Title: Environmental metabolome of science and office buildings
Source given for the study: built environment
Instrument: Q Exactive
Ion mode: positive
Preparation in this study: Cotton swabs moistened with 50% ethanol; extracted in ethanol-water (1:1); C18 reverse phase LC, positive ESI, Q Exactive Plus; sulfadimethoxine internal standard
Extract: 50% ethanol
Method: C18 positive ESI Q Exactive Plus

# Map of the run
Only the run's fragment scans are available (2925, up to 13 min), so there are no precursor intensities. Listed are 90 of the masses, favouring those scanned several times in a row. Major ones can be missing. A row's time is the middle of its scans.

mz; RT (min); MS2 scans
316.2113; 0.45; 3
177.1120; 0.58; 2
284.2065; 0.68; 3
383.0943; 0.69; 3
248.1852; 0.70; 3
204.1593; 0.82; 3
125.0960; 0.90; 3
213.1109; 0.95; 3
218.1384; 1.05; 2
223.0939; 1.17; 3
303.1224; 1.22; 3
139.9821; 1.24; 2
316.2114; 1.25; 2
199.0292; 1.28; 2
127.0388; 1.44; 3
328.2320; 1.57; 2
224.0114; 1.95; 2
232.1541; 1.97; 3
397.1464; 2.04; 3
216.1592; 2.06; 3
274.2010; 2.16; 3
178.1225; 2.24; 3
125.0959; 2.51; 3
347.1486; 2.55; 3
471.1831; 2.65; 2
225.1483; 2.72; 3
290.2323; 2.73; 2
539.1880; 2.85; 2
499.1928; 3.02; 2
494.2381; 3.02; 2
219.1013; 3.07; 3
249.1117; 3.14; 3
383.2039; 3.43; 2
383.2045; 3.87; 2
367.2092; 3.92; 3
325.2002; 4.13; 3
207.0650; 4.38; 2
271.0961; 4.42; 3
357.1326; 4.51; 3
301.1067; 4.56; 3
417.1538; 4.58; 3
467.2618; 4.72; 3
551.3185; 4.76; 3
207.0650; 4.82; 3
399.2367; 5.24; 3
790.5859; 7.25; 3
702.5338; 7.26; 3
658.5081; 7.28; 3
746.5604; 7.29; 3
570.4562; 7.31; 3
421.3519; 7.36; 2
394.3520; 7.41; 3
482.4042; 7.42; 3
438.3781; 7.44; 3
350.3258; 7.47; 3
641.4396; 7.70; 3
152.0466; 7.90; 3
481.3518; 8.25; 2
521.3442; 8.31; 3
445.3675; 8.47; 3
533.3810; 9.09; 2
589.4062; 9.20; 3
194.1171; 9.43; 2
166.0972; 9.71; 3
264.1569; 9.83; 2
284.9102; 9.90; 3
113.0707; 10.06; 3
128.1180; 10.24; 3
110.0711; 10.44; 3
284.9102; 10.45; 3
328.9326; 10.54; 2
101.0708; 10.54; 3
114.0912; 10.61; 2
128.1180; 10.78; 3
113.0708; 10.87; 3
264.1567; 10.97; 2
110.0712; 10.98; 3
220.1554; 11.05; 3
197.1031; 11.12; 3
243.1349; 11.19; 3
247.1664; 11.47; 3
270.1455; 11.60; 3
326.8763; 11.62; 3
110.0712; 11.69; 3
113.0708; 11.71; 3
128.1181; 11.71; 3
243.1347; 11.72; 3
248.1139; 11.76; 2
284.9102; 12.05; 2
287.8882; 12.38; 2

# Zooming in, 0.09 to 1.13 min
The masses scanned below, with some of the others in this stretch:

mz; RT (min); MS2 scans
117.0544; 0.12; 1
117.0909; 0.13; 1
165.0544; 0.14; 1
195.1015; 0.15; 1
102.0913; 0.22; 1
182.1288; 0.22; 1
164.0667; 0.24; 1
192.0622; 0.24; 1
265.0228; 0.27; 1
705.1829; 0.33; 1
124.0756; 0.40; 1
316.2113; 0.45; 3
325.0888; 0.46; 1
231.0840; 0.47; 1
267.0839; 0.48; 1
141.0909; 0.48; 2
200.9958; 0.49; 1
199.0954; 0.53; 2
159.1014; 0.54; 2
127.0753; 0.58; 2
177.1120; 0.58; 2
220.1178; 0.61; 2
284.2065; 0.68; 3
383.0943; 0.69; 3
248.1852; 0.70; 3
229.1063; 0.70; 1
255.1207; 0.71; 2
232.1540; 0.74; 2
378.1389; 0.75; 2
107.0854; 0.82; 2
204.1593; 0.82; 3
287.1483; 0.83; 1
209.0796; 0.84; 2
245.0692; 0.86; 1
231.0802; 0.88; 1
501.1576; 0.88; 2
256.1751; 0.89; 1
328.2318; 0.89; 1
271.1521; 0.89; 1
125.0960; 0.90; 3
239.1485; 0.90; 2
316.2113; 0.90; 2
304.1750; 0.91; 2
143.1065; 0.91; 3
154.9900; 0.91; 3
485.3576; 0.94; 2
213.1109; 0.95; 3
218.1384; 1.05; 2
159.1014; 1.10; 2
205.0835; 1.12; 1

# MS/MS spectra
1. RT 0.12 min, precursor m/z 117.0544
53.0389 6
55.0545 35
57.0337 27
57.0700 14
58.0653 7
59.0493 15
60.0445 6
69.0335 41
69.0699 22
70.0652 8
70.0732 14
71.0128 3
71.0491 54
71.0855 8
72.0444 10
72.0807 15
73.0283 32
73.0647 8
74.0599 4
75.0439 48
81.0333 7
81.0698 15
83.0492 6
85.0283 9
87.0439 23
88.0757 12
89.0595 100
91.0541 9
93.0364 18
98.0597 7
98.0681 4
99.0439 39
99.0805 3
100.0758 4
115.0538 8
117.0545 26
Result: C5H9O3+; most likely C5H8O3 as [M+H]+. No structure assigned. Confidence 0.90.
Fragment ions: 53.0389 = C4H5+ loss of CH2O2 + H2O; 55.0545 = C4H7+ loss of CH2O3; 57.0337 = C3H5O+ loss of C2H4O2; 59.0493 = C3H7O+ loss of C2H2O2; 69.0335 = C4H5O+ loss of CH4O2; 71.0491 = C4H7O+ loss of CH2O2; 73.0283 = C3H5O2+ loss of C2H4O; 73.0647 = C4H9O+ loss of CO2; 75.0439 = C3H7O2+ loss of C2H2O; 81.0333 = C5H5O+ loss of 2 H2O; 85.0283 = C4H5O2+ loss of CH4O; 87.0439 = C4H7O2+ loss of CH2O; 89.0595 = C4H9O2+ loss of CO; 99.0439 = C5H7O2+ loss of H2O; 117.0545 = C5H9O3+ precursor
Chance of each structure for C5H8O3 [M+H]+: 2-(hydroxymethyl)-2,3-dihydrofuran-3-ol, OCC1OC=CC1O, p=0.08; 3,7-dioxabicyclo[4.1.0]heptan-5-ol, OC1COCC2OC12, p=0.04; none of these, p=0.88

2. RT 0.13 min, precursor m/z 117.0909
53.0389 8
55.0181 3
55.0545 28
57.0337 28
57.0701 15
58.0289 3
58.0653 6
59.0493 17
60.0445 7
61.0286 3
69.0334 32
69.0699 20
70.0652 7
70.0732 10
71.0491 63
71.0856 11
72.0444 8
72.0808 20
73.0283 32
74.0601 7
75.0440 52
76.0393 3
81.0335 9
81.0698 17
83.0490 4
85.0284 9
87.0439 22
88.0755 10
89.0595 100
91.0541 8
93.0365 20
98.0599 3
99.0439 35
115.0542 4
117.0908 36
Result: C6H13O2+; most likely C6H12O2 as [M+H]+. No structure assigned. Confidence 0.94.
Fragment ions: 53.0389 = C4H5+; 55.0545 = C4H7+ loss of C2H6O2; 57.0337 = C3H5O+ loss of C3H8O; 57.0701 = C4H9+ loss of C2H4O2; 59.0493 = C3H7O+ loss of C3H6O; 69.0334 = C4H5O+; 69.0699 = C5H9+ loss of CH4O2; 71.0491 = C4H7O+ loss of C2H6O; 71.0856 = C5H11+ loss of CH2O2; 73.0283 = C3H5O2+ loss of C3H8; 75.0440 = C3H7O2+ loss of C3H6; 81.0698 = C6H9+ loss of 2 H2O; 87.0439 = C4H7O2+ loss of C2H6; 89.0595 = C4H9O2+ loss of C2H4; 117.0908 = C6H13O2+ precursor
Chance of each structure for C6H12O2 [M+H]+: hexanoate, CCCCCC(=O)O, p=0.36; 2-Methylvaleric Acid, CCCC(C)C(=O)O, p=0.11; 4-Methylvaleric acid, CC(C)CCC(=O)O, p=0.05; 2-ethylbutyric acid, CCC(CC)C(=O)O, p=0.04; none of these, p=0.44

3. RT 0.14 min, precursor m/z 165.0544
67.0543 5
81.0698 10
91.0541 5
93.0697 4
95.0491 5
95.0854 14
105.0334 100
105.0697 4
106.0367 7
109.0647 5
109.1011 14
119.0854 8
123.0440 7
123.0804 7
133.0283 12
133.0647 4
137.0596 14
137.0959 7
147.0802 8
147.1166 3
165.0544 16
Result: Composition C9H9O3+; not identified further. Confidence 1.00.
Fragment ions: 67.0543 = C5H7+ loss of C4H2O3; 81.0698 = C6H9+ loss of C3O3; 91.0541 = C7H7+ loss of C2H2O3; 95.0491 = C6H7O+ loss of C3H2O2; 105.0334 = C7H5O+ loss of C2H4O2; 109.0647 = C7H9O+ loss of C2O2; 123.0440 = C7H7O2+ loss of C2H2O; 133.0283 = C8H5O2+ loss of CH4O; 137.0596 = C8H9O2+ loss of CO; 165.0544 = C9H9O3+ precursor

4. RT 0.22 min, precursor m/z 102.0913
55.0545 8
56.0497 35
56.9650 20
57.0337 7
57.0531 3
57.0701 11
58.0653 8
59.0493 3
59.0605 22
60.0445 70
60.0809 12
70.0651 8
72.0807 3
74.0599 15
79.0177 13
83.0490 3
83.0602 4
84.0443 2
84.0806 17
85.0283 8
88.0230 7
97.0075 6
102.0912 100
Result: Composition C5H12NO+; not identified further. Confidence 1.00.
Fragment ions: 55.0545 = C4H7+ loss of CH5NO; 56.0497 = C3H6N+ loss of C2H6O; 57.0337 = C3H5O+ loss of C2H7N; 57.0701 = C4H9+ loss of CH3NO; 58.0653 = C3H8N+ loss of C2H4O; 59.0493 = C3H7O+ loss of C2H5N; 60.0445 = C2H6NO+ loss of C3H6; 60.0809 = C3H10N+ loss of C2H2O; 70.0651 = C4H8N+ loss of CH4O; 74.0599 = C3H8NO+ loss of C2H4; 84.0806 = C5H10N+ loss of H2O; 102.0912 = C5H12NO+ precursor

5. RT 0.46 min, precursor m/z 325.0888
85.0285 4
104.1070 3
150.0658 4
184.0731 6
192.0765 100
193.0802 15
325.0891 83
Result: Composition C13H18NaO8+; not identified further. Another ion of the same compound would help confirm this.

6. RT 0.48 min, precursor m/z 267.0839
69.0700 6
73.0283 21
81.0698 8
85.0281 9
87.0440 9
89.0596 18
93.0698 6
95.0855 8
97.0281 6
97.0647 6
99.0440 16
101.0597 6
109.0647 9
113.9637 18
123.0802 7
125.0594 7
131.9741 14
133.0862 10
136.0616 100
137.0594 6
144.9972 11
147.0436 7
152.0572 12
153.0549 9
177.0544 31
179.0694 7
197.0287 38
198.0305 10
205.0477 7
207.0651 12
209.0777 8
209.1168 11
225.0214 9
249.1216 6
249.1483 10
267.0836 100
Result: By mass alone: 153.0549 C8H9O3+, 136.0616 C5H6N5+, 133.0862 C6H13O3+, 125.0594 C7H9O2+, 123.0802 C8H11O+, 109.0647 C7H9O+, 101.0597 C5H9O2+, 99.0440 C5H7O2+, 97.0647 C6H9O+, 97.0281 C5H5O2+, 95.0855 C7H11+, 93.0698 C7H9+, 89.0596 C4H9O2+, 87.0440 C4H7O2+, 85.0281 C4H5O2+, 81.0698 C6H9+, 73.0283 C3H5O2+, 69.0700 C5H9+. Often a marker: 136.0616 (protonated adenine), 89.0596 (polyethylene glycol unit); isomers are possible.

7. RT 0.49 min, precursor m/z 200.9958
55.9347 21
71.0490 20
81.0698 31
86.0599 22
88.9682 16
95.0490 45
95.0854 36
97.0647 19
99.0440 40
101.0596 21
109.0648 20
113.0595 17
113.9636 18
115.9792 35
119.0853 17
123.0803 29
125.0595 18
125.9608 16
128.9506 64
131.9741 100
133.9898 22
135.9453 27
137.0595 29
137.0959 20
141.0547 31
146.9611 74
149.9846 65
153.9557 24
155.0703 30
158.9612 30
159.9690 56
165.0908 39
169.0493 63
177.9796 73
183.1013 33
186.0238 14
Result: Probably not a sample metabolite as such: iron adduct ion, FeC5H9N2O3+. Confidence 0.95.

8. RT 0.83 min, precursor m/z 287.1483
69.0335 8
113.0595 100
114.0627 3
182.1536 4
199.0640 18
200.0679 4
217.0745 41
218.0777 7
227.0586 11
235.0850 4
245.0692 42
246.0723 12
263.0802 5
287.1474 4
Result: [M+H]+ of C14H22O6, probably C=C(C)C(=O)OCCOCCOCCOC(=O)C(=C)C. Some main peaks are unassigned, so the spectrum may be mixed.

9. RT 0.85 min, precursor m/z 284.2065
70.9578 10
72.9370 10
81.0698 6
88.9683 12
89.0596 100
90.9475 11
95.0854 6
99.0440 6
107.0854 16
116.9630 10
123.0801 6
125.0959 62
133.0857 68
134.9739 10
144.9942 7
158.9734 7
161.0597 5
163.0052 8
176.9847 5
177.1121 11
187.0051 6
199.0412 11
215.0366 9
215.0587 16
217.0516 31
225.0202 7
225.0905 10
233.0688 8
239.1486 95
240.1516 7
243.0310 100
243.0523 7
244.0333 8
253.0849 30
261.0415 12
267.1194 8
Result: C12H30NO6+; most likely C12H26O6 as [M+NH4]+. No structure assigned. Confidence 0.92.
Fragment ions: 81.0698 = C6H9+; 89.0596 = C4H9O2+; 95.0854 = C7H11+; 99.0440 = C5H7O2+; 107.0854 = C8H11+; 123.0801 = C8H11O+; 133.0857 = C6H13O3+; 239.1486 = C10H23O6+ loss of C2H7N

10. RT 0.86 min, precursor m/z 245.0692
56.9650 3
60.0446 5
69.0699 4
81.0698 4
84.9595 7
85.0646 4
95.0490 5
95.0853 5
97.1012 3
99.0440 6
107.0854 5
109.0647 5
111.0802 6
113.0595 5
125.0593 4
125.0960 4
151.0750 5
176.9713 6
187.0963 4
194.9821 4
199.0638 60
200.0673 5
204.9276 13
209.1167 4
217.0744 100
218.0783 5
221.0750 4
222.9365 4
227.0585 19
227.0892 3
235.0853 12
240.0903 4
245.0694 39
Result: Likely metal adduct ion. A better scan would help confirm this. Confidence 0.83.

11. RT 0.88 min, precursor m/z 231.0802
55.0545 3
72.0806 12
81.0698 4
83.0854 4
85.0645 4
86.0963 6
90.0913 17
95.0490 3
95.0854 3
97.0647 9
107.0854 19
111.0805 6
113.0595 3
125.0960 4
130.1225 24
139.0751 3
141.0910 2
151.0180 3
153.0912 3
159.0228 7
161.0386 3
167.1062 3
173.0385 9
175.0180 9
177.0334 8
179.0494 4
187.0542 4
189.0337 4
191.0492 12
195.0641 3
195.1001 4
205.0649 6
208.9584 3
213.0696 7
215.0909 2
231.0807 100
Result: Neutral losses: H2O to 213.0696, C3H6 to 189.0337, C4H8 to 175.0180. By mass alone: 153.0912 C9H13O2+, 141.0910 C8H13O2+, 139.0751 C8H11O2+, 113.0595 C6H9O2+, 111.0805 C7H11O+, 107.0854 C8H11+, 97.0647 C6H9O+, 95.0854 C7H11+, 95.0490 C6H7O+, 90.0913 C4H12NO+, 86.0963 C5H12N+, 85.0645 C5H9O+, 83.0854 C6H11+, 81.0698 C6H9+, 72.0806 C4H10N+, 55.0545 C4H7+. Often a marker: 86.0963 (leucine or isoleucine immonium); isomers are possible.

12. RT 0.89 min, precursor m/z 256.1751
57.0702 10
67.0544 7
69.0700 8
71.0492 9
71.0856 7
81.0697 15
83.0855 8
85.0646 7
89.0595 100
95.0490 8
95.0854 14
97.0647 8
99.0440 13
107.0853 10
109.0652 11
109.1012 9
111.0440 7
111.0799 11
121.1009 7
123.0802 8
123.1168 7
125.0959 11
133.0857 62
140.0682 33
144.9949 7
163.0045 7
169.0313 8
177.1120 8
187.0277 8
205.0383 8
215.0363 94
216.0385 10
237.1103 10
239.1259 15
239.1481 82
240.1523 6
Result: Tentatively pentaethylene glycol, OCCOCCOCCOCCOCCO (C10H22O6, [M+NH4]+). Confidence 0.61.
Fragment ions: 57.0702 = C4H9+; 67.0544 = C5H7+; 69.0700 = C5H9+; 71.0492 = C4H7O+; 71.0856 = C5H11+; 81.0697 = C6H9+; 83.0855 = C6H11+; 85.0646 = C5H9O+; 89.0595 = C4H9O2+; 95.0490 = C6H7O+; 95.0854 = C7H11+; 97.0647 = C6H9O+; 99.0440 = C5H7O2+; 107.0853 = C8H11+; 109.0652 = C7H9O+; 109.1012 = C8H13+; 111.0440 = C6H7O2+; 111.0799 = C7H11O+; 123.0802 = C8H11O+; 123.1168 = C9H15+; 133.0857 = C6H13O3+; 177.1120 = C8H17O4+; 239.1481 = C10H23O6+ loss of NH3
Chance of each structure for C10H22O6 [M+NH4]+: pentaethylene glycol, OCCOCCOCCOCCOCCO, p=0.61; none of these, p=0.39

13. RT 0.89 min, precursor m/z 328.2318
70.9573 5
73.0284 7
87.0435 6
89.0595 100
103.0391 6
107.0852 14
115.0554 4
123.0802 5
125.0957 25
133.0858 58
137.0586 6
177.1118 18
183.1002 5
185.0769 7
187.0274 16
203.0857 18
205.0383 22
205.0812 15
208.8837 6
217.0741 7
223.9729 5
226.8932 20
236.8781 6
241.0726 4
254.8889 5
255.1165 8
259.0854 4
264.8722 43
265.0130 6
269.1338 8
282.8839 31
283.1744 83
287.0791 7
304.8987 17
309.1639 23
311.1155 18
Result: Best ion formula, uncertain: C14H34NO7+. Confidence 0.71.
Fragment ions: 73.0284 = C3H5O2+; 87.0435 = C4H7O2+; 89.0595 = C4H9O2+; 103.0391 = C4H7O3+; 107.0852 = C8H11+; 123.0802 = C8H11O+; 133.0858 = C6H13O3+; 137.0586 = C8H9O2+; 177.1118 = C8H17O4+; 283.1744 = C12H27O7+ loss of C2H7N
Chance of each structure for C14H30O7 [M+NH4]+: CCOCCOCCOCCOCCOCCOCCO, p=0.28; CCC(O)COCCOCCOCCOCCOCCO, p=0.07; none of these, p=0.65

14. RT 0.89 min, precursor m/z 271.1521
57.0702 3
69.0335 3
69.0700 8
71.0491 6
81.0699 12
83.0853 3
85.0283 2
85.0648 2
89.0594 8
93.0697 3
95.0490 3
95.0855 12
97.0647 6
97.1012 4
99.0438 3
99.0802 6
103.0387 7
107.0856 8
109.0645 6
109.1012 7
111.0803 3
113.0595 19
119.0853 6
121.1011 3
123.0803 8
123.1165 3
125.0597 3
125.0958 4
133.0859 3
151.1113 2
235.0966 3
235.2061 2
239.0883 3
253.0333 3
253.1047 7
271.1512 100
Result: By mass alone: 151.1113 C10H15O+, 133.0859 C6H13O3+, 125.0597 C7H9O2+, 123.1165 C9H15+, 123.0803 C8H11O+, 119.0853 C9H11+, 113.0595 C6H9O2+, 111.0803 C7H11O+, 109.1012 C8H13+, 109.0645 C7H9O+, 107.0856 C8H11+, 103.0387 C4H7O3+, 99.0802 C6H11O+, 99.0438 C5H7O2+, 97.1012 C7H13+, 97.0647 C6H9O+, 95.0855 C7H11+, 95.0490 C6H7O+, 93.0697 C7H9+, 89.0594 C4H9O2+, 85.0648 C5H9O+, 85.0283 C4H5O2+, 83.0853 C6H11+, 81.0699 C6H9+, 71.0491 C4H7O+, 69.0700 C5H9+, 69.0335 C4H5O+, 57.0702 C4H9+. Often a marker: 133.0859 (polyethylene glycol unit), 89.0594 (polyethylene glycol unit); isomers are possible.

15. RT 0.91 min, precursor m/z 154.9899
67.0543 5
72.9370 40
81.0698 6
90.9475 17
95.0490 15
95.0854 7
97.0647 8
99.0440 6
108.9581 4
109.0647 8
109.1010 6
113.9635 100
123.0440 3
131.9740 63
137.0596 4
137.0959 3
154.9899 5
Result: Likely inorganic or metal-containing ion. Confidence 0.80.

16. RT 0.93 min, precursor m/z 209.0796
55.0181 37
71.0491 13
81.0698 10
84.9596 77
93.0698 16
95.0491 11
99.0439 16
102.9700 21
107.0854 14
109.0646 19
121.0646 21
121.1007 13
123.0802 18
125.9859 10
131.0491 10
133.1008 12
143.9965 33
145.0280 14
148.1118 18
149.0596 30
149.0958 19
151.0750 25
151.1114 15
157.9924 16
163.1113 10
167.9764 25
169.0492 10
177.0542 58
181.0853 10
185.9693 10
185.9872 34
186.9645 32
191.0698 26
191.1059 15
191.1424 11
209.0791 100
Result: Best ion formula, uncertain: C11H13O4+. Confidence 0.54.
Fragment ions: 55.0181 = C3H3O+ loss of C8H10O3; 71.0491 = C4H7O+ loss of C7H6O3; 81.0698 = C6H9+ loss of C5H4O4; 93.0698 = C7H9+ loss of C4H4O4; 95.0491 = C6H7O+ loss of C5H6O3; 99.0439 = C5H7O2+ loss of C6H6O2; 107.0854 = C8H11+ loss of C3H2O4; 109.0646 = C7H9O+ loss of C4H4O3; 121.0646 = C8H9O+ loss of C3H4O3; 123.0802 = C8H11O+ loss of C3H2O3; 131.0491 = C9H7O+ loss of C2H6O3; 145.0280 = C9H5O2+; 149.0596 = C9H9O2+ loss of C2H4O2; 151.0750 = C9H11O2+ loss of C2H2O2; 169.0492 = C8H9O4+ loss of C3H4; 177.0542 = C10H9O3+ loss of CH4O; 181.0853 = C10H13O3+ loss of CO; 191.0698 = C11H11O3+ loss of H2O; 209.0791 = C11H13O4+ precursor

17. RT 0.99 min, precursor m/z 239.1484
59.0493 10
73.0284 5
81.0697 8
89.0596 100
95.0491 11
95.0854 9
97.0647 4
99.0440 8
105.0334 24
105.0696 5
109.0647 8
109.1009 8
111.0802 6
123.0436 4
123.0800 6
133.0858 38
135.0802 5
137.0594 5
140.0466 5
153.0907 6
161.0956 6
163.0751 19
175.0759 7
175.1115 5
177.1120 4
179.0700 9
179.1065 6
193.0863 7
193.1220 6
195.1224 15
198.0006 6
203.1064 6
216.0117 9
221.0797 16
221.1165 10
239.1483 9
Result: Appears at about the same time as scan 12, and together they fit one molecule, C10H22O6, as [M+NH4]+ there and [M+H]+ here. Tentatively pentaethylene glycol, OCCOCCOCCOCCOCCO or a related isomer (C10H22O6, [M+H]+). Confidence 0.67.
Fragment ions: 59.0493 = C3H7O+ loss of C7H16O5; 73.0284 = C3H5O2+; 81.0697 = C6H9+; 89.0596 = C4H9O2+ loss of C6H14O4; 95.0491 = C6H7O+; 95.0854 = C7H11+; 97.0647 = C6H9O+; 99.0440 = C5H7O2+; 105.0334 = C7H5O+; 105.0696 = C8H9+; 109.0647 = C7H9O+; 109.1009 = C8H13+; 111.0802 = C7H11O+; 123.0436 = C7H7O2+; 123.0800 = C8H11O+; 133.0858 = C6H13O3+ loss of C4H10O3; 135.0802 = C9H11O+; 137.0594 = C8H9O2+; 153.0907 = C9H13O2+; 177.1120 = C8H17O4+ loss of C2H6O2; 195.1224 = C8H19O5+ loss of C2H4O; 239.1483 = C10H23O6+ precursor
Chance of each structure for C10H22O6 [M+H]+: pentaethylene glycol, OCCOCCOCCOCCOCCO, p=0.37; none of these, p=0.63

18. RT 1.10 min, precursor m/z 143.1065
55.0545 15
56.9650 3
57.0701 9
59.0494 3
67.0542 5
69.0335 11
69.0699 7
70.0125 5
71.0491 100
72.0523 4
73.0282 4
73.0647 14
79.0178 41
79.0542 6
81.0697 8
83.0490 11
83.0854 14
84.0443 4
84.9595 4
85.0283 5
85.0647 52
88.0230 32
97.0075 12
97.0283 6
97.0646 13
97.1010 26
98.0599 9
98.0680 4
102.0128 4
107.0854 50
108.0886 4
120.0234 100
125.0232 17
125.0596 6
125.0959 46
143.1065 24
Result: Composition C8H15O2+; not identified further. Confidence 1.00.
Fragment ions: 55.0545 = C4H7+ loss of C4H8O2; 57.0701 = C4H9+ loss of C4H6O2; 67.0542 = C5H7+ loss of C3H8O2; 69.0335 = C4H5O+ loss of C4H10O; 69.0699 = C5H9+ loss of C3H6O2; 71.0491 = C4H7O+ loss of C4H8O; 73.0282 = C3H5O2+ loss of C5H10; 73.0647 = C4H9O+ loss of C4H6O; 79.0542 = C6H7+; 81.0697 = C6H9+ loss of C2H6O2; 83.0490 = C5H7O+ loss of C3H8O; 83.0854 = C6H11+ loss of C2H4O2; 85.0283 = C4H5O2+ loss of C4H10; 85.0647 = C5H9O+ loss of C3H6O; 97.0646 = C6H9O+ loss of C2H6O; 97.1010 = C7H13+ loss of CH2O2; 107.0854 = C8H11+ loss of 2 H2O; 143.1065 = C8H15O2+ precursor

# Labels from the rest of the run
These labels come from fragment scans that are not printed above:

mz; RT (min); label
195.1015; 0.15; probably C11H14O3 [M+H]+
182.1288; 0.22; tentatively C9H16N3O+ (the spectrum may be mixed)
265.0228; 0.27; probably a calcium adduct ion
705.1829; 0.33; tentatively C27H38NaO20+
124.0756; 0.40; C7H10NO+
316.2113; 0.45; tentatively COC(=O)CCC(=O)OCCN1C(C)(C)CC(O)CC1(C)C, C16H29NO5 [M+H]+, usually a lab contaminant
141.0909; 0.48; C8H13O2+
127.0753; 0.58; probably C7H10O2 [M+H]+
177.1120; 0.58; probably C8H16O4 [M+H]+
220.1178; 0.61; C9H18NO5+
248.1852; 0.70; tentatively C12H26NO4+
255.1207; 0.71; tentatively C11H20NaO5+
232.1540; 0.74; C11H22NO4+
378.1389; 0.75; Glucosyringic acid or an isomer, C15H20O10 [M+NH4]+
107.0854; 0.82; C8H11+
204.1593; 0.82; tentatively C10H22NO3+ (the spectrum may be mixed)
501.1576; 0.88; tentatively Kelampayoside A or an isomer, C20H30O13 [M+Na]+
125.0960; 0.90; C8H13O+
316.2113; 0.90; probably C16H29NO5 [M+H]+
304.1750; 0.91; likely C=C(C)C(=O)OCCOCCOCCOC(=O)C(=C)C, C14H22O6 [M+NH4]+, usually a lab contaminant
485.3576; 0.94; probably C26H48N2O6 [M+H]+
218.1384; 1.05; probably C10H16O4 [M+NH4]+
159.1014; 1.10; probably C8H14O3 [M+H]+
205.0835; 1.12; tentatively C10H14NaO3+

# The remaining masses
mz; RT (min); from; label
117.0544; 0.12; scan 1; probably C5H8O3 [M+H]+
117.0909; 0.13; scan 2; probably C6H12O2 [M+H]+
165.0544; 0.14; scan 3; C9H9O3+
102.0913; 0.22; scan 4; C5H12NO+
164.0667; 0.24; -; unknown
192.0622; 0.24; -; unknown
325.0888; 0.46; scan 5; probably C13H18NaO8+
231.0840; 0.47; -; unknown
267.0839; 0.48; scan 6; unknown
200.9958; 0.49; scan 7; probably an iron adduct ion
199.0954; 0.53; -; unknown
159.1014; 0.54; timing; probably [M+H-H2O]+ of the molecule that gives 177.1120 (C8H16O4)
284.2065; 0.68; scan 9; probably C12H26O6 [M+NH4]+
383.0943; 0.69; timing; probably [M+Na]+ of the molecule that gives 378.1389 (Glucosyringic acid or an isomer)
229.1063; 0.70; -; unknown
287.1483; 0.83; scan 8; likely C=C(C)C(=O)OCCOCCOCCOC(=O)C(=C)C, C14H22O6 [M+H]+ (the spectrum may be mixed), usually a lab contaminant
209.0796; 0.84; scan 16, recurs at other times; tentatively C11H13O4+ (perhaps background, or a peak's tail)
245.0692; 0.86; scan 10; probably a metal adduct ion
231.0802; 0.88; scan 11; unknown
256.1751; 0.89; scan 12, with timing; probably [M+NH4]+ of the molecule that gives 239.1485 (tentatively pentaethylene glycol or an isomer), usually a lab contaminant
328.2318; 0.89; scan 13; tentatively C14H34NO7+
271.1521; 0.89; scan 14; unknown
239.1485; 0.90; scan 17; tentatively pentaethylene glycol or an isomer, C10H22O6 [M+H]+, usually a lab contaminant
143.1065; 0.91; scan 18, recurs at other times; C8H15O2+ (perhaps background, or a peak's tail)
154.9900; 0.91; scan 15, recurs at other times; probably an inorganic or metal-containing ion (perhaps background, or a peak's tail)
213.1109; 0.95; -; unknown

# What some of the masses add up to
- At 0.58 min, 2 masses probably come from one molecule, C8H16O4: 177.1120 [M+H]+ and 159.1014 [M+H-H2O]+.
- At 0.75 min, 2 masses probably come from one molecule, Glucosyringic acid or an isomer (C15H20O10): 378.1389 [M+NH4]+ and 383.0943 [M+Na]+.
- At 0.90 min, 2 masses probably come from one molecule, tentatively pentaethylene glycol or an isomer (C10H22O6), usually a lab contaminant: 239.1485 [M+H]+ and 256.1751 [M+NH4]+.